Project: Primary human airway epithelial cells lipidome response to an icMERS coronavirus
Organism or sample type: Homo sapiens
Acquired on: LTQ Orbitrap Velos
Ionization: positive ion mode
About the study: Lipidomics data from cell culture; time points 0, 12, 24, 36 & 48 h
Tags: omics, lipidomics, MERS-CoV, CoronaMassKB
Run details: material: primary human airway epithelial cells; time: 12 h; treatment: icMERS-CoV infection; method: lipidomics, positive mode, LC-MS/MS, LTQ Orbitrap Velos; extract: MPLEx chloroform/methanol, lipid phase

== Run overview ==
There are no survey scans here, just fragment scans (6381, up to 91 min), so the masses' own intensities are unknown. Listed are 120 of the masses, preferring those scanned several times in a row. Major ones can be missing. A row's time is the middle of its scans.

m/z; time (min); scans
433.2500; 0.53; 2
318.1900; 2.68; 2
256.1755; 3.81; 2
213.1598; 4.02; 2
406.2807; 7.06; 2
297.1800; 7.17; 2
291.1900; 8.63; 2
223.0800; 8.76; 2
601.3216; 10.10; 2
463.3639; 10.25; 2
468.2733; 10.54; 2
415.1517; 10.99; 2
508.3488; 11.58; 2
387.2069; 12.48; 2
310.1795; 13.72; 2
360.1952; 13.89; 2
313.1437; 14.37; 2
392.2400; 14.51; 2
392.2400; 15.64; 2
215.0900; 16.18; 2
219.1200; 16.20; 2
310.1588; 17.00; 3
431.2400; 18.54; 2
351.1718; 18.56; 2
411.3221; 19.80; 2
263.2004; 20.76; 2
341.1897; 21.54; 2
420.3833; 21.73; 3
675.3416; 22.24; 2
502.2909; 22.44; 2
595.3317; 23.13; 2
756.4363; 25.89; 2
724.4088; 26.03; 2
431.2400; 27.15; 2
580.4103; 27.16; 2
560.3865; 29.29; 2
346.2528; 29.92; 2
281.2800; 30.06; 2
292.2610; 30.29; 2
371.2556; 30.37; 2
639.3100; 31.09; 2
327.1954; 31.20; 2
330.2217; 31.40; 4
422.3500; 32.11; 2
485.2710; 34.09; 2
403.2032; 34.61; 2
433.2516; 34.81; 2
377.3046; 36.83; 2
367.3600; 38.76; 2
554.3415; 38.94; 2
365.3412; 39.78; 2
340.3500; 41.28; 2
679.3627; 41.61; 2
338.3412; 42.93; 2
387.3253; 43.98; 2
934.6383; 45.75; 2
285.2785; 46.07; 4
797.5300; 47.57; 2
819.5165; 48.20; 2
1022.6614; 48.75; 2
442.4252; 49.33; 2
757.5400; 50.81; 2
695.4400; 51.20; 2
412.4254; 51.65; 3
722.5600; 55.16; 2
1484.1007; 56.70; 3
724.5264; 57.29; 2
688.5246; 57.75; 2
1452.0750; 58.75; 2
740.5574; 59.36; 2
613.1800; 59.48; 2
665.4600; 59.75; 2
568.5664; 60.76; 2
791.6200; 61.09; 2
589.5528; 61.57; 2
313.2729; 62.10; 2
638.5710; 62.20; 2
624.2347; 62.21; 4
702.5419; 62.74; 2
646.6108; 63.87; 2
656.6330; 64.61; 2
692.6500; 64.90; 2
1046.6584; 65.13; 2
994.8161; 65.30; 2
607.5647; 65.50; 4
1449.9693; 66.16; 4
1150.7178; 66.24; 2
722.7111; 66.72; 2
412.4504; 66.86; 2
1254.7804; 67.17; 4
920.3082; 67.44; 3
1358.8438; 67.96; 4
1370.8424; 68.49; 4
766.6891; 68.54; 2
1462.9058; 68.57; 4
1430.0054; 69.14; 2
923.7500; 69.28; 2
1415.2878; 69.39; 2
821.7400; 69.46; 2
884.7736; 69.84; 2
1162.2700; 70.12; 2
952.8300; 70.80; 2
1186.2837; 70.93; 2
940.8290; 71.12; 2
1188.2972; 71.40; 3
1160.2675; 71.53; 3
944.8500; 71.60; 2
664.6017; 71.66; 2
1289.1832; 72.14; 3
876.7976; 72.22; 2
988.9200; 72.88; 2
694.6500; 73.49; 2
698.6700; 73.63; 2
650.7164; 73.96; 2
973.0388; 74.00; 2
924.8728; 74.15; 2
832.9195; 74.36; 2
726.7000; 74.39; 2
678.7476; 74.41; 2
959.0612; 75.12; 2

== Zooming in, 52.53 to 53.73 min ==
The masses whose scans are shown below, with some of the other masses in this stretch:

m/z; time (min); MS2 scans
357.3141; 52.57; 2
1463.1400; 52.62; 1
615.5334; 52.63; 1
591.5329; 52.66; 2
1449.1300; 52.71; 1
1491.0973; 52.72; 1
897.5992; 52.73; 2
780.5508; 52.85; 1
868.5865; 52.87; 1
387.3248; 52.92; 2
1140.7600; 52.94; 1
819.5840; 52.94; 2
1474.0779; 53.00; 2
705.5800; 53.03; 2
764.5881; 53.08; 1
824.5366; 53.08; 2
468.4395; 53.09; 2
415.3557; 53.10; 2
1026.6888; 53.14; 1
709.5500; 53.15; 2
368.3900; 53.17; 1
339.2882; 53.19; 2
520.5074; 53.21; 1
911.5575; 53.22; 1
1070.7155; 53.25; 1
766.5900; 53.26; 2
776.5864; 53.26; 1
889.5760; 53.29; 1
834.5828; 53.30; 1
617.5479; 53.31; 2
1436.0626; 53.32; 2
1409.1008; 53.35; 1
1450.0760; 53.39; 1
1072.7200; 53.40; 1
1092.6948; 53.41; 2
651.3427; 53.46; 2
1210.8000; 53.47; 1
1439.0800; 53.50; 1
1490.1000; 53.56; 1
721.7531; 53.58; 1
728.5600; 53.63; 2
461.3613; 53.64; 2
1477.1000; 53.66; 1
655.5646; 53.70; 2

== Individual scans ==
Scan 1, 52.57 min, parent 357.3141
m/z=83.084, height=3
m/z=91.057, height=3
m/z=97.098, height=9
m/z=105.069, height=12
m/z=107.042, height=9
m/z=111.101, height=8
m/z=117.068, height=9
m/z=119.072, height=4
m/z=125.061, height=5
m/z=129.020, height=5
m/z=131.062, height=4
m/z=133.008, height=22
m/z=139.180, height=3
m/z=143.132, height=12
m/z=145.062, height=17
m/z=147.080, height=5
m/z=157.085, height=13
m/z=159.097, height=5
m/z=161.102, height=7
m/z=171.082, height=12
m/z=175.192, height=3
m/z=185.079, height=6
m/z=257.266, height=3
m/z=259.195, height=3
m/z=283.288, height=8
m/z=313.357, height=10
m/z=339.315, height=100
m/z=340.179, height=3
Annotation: Ion formula probably C25H41O+. This scan alone may not settle the call. Much of the strong signal is not assigned to this ion.

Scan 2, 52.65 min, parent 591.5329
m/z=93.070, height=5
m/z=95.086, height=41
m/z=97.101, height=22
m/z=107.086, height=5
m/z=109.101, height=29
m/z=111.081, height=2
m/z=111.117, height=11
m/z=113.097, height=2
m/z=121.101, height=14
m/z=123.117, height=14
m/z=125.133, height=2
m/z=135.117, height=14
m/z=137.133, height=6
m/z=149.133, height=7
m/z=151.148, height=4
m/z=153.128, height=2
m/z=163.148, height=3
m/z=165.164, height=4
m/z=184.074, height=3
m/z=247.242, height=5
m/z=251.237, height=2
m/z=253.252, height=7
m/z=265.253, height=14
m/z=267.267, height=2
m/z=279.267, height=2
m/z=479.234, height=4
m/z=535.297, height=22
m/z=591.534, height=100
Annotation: Likely formula C38H72O5 ([M+H-H2O]+, ion C38H71O4+). Confidence 0.94. Class: Glycerolipids.

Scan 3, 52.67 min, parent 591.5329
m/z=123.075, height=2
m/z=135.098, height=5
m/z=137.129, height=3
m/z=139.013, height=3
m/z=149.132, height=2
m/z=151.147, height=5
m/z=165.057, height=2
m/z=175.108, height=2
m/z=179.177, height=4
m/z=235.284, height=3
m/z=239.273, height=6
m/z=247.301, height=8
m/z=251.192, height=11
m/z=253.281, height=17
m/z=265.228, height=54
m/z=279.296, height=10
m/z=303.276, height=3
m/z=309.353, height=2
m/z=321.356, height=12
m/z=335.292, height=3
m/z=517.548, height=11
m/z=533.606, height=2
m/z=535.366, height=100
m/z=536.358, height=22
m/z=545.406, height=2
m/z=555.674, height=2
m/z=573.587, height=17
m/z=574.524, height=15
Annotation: Composition C38H71O4+; not identified further. This scan alone may not settle the call.

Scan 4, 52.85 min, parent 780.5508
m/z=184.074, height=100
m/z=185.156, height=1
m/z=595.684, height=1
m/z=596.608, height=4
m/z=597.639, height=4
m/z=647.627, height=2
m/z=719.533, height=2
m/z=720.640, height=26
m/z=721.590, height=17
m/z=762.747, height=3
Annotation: Fragments are those of a phosphatidylcholine. Mass fits PC 36:5, C44H78NO8P, as [M+H]+. Only the total of carbons and double bonds is known.

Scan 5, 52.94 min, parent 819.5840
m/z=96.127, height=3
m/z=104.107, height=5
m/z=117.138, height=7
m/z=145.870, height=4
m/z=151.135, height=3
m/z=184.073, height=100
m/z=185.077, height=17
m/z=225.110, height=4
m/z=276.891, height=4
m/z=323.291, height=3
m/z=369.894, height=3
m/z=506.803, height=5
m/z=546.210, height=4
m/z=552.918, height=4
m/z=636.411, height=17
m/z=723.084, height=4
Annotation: Tentatively the lipid PS 37:2 (C43H80NO10P, [M+NH4]+). This scan alone may not settle the call. Confidence 0.69.

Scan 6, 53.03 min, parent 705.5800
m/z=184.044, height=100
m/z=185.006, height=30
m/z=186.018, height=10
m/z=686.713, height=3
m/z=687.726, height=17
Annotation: Ion formula probably C40H82O7P+. This scan alone may not settle the call.

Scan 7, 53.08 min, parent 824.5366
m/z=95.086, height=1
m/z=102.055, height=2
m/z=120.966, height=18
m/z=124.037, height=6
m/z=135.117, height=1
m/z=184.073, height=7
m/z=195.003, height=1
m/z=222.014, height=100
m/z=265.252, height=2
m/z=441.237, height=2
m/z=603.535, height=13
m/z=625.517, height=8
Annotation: Likely formula C43H80NO10P ([M+Na]+, ion C43H80NNaO10P+). Confidence 0.96.
Possible structures for C43H80NO10P [M+Na]+ (probability): 0.25 CCCCCCCCC=CCCCCCCCC(=O)OCC(COP(=O)(O)OCC(N)C(=O)OC)OC(=O)CCCCCCCC=CCCCCCCCC; 0.05 CCCCCCCCC=CCCCCCCCC(=O)OCC(COP(=O)(O)OCCNCC(=O)O)OC(=O)CCCCCCCC=CCCCCCCCC (in silico); 0.70 other

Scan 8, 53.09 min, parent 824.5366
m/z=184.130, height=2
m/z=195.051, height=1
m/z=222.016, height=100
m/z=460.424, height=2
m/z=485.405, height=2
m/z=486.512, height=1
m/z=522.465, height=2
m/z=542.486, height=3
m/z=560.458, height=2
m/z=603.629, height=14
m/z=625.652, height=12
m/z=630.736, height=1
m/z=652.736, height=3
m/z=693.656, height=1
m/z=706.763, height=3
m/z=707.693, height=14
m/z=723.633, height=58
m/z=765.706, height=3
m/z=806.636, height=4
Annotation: Likely formula C43H80NO10P ([M+Na]+, ion C43H80NNaO10P+). This scan alone may not settle the call. Confidence 0.90.
Possible structures for C43H80NO10P [M+Na]+ (probability): 0.21 CCCCCCCCC=CCCCCCCCC(=O)OCC(COP(=O)(O)OCC(N)C(=O)OC)OC(=O)CCCCCCCC=CCCCCCCCC; 0.04 CCCCCCCCC=CCCCCCCCC(=O)OCC(COP(=O)(O)OCCNCC(=O)O)OC(=O)CCCCCCCC=CCCCCCCCC (in silico); 0.75 other

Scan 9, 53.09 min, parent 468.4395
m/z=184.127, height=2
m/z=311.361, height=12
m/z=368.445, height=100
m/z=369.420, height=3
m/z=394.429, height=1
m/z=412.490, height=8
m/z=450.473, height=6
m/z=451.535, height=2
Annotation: Composition C29H58NO3+; not identified further. This scan alone may not settle the call. Much of the strong signal is not assigned to this ion.

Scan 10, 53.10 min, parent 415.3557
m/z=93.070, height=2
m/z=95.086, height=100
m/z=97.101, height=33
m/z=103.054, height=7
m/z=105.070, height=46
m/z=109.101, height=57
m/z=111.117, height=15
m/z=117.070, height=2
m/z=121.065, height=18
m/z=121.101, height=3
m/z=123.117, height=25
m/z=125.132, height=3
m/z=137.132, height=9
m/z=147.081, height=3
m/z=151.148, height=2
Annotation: Assigned product ions: 109.101 C8H13+, 105.070 C8H9+, 97.101 C7H13+, 95.086 C7H11+. Ion formula probably C28H47O2+. Confidence 0.81.

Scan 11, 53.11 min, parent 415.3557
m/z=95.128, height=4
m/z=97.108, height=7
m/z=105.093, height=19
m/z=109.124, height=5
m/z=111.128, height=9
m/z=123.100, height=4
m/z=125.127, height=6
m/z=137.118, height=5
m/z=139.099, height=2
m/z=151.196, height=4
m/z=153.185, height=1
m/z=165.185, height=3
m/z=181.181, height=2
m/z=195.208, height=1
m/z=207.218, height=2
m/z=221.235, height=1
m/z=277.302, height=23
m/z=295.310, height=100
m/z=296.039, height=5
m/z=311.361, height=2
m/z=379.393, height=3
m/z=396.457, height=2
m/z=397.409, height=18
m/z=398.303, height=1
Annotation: Ion formula probably C28H47O2+. This scan alone may not settle the call. Much of the strong signal is not assigned to this ion.

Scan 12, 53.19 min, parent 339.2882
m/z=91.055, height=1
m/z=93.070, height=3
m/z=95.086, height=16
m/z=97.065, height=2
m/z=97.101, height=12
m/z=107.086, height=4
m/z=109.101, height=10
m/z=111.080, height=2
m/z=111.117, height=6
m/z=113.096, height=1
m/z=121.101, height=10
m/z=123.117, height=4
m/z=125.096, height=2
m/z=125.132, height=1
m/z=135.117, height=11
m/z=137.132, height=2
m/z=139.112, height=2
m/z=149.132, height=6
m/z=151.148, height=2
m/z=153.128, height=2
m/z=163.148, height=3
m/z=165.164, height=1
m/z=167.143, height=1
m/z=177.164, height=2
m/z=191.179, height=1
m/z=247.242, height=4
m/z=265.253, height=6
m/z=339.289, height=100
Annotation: Assigned ions: 135.117 C10H15+, 121.101 C9H13+, 97.101 C7H13+, 95.086 C7H11+. Likely formula C21H40O4 ([M+H-H2O]+, ion C21H39O3+). Confidence 0.84.

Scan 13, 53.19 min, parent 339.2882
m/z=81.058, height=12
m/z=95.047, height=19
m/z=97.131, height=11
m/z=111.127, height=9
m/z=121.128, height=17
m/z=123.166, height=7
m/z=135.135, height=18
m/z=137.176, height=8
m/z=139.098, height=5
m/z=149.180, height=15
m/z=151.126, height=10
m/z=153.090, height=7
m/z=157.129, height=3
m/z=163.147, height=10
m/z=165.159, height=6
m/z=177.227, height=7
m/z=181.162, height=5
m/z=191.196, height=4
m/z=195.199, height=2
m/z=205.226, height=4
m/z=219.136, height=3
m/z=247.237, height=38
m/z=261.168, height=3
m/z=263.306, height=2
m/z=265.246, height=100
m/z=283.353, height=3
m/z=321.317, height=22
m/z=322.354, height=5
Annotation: Composition C21H39O3+; not identified further. This scan alone may not settle the call. Much of the strong signal is not assigned to this ion.

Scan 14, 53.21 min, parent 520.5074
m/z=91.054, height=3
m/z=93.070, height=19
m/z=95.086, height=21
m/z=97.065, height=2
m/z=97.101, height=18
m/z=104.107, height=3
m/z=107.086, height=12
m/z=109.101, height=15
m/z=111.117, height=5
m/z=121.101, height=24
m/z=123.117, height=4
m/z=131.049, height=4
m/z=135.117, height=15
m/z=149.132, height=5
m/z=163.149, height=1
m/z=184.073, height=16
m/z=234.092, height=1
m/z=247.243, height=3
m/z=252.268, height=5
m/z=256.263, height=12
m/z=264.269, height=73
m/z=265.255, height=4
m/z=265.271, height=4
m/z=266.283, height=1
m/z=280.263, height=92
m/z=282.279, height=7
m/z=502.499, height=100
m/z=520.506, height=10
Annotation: Fragments: 502.499 C34H64NO+, 280.263 C18H34NO+. ceramide; Cer 18:1;O2/16:0; C34H67NO3; [M+H-H2O]+.

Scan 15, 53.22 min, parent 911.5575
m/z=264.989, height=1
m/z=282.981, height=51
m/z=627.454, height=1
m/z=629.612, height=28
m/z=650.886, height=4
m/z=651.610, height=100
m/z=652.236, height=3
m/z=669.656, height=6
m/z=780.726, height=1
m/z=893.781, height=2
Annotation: Ion formula probably C47H85NaO13P+. This scan alone may not settle the call. Confidence 0.66.

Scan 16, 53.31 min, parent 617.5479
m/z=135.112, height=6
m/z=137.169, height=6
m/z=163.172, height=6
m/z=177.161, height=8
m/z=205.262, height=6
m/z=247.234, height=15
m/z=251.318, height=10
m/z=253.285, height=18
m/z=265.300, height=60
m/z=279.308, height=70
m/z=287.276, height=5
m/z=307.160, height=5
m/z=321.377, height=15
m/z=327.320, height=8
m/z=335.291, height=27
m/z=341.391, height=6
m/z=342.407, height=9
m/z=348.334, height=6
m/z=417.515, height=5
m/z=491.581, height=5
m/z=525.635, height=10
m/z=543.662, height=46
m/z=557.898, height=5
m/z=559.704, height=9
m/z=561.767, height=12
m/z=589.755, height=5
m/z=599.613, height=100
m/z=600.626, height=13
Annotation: Composition C40H73O4+; not identified further. This scan alone may not settle the call.

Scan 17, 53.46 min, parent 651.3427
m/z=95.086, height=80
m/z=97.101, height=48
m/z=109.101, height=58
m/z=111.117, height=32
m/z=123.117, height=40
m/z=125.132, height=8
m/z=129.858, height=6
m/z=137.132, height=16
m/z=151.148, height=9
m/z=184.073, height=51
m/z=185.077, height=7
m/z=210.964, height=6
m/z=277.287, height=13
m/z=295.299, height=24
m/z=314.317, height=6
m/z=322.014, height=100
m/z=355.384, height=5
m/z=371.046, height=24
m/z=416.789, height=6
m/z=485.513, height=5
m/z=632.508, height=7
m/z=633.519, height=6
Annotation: Low-mass fragments fit 123.117 C9H15+, 111.117 C8H15+, 109.101 C8H13+, 97.101 C7H13+, 95.086 C7H11+. No formula scored well. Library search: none.

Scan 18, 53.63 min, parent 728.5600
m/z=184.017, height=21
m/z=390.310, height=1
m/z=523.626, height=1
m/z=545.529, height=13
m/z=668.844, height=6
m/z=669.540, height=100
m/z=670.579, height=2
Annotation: Composition C41H79NO7P+; not identified further. This scan alone may not settle the call.

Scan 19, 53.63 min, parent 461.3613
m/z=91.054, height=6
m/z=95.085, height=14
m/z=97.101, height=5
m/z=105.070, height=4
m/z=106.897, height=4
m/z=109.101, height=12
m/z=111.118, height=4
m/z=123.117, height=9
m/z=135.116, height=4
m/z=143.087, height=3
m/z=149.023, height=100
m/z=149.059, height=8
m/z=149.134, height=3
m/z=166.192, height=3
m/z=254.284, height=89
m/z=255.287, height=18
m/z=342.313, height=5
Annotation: Ion formula probably C29H49O4+. Confidence 0.65.

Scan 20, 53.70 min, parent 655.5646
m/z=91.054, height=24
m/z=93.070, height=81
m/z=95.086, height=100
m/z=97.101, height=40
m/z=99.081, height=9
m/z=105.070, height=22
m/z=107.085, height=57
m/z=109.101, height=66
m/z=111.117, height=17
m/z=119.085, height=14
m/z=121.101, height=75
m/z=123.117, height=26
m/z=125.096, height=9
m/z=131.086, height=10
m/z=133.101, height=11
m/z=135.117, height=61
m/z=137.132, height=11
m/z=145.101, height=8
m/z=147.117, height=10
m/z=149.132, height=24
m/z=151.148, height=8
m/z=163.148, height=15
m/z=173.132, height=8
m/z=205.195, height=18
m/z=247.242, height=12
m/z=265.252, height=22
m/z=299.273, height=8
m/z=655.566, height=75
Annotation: Likely formula C43H76O5 ([M+H-H2O]+, ion C43H75O4+). Confidence 0.75.

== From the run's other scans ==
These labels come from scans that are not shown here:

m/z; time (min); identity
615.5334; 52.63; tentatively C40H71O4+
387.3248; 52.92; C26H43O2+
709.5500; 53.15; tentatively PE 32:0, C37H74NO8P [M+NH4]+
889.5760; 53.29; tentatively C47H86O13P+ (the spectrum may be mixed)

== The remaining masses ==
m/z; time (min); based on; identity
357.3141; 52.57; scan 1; tentatively C25H41O+ (the spectrum may be mixed)
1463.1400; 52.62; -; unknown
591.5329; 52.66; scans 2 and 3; probably C38H72O5 [M+H-H2O]+
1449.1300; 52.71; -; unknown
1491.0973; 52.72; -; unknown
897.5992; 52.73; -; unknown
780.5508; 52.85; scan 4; PC 36:5, C44H78NO8P [M+H]+
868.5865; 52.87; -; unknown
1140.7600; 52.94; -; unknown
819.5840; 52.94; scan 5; tentatively PS 37:2, C43H80NO10P [M+NH4]+
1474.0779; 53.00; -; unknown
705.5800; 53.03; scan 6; tentatively C40H82O7P+
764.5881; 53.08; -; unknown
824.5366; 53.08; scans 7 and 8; probably C43H80NO10P [M+Na]+
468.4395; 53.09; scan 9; probably C29H58NO3+ (the spectrum may be mixed)
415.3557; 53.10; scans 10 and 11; tentatively C28H47O2+
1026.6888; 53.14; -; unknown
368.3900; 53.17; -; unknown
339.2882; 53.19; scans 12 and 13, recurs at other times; probably C21H40O4 [M+H-H2O]+ (perhaps background, or a peak's tail)
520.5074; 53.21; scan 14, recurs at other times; Cer 18:1;O2/16:0, C34H67NO3 [M+H-H2O]+ (perhaps background, or a peak's tail)
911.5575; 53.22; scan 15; tentatively C47H85NaO13P+
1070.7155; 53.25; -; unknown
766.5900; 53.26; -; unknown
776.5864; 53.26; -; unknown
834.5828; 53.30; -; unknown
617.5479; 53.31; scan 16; probably C40H73O4+
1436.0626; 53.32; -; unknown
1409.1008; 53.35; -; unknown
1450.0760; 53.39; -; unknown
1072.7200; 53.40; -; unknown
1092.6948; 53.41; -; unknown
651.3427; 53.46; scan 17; unknown
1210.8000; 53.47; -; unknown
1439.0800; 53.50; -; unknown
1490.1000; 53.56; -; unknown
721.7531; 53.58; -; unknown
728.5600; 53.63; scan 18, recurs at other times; probably C41H79NO7P+ (perhaps background, or a peak's tail)
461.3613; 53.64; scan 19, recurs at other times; tentatively C29H49O4+ (perhaps background, or a peak's tail)
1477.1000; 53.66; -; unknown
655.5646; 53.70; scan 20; probably C43H76O5 [M+H-H2O]+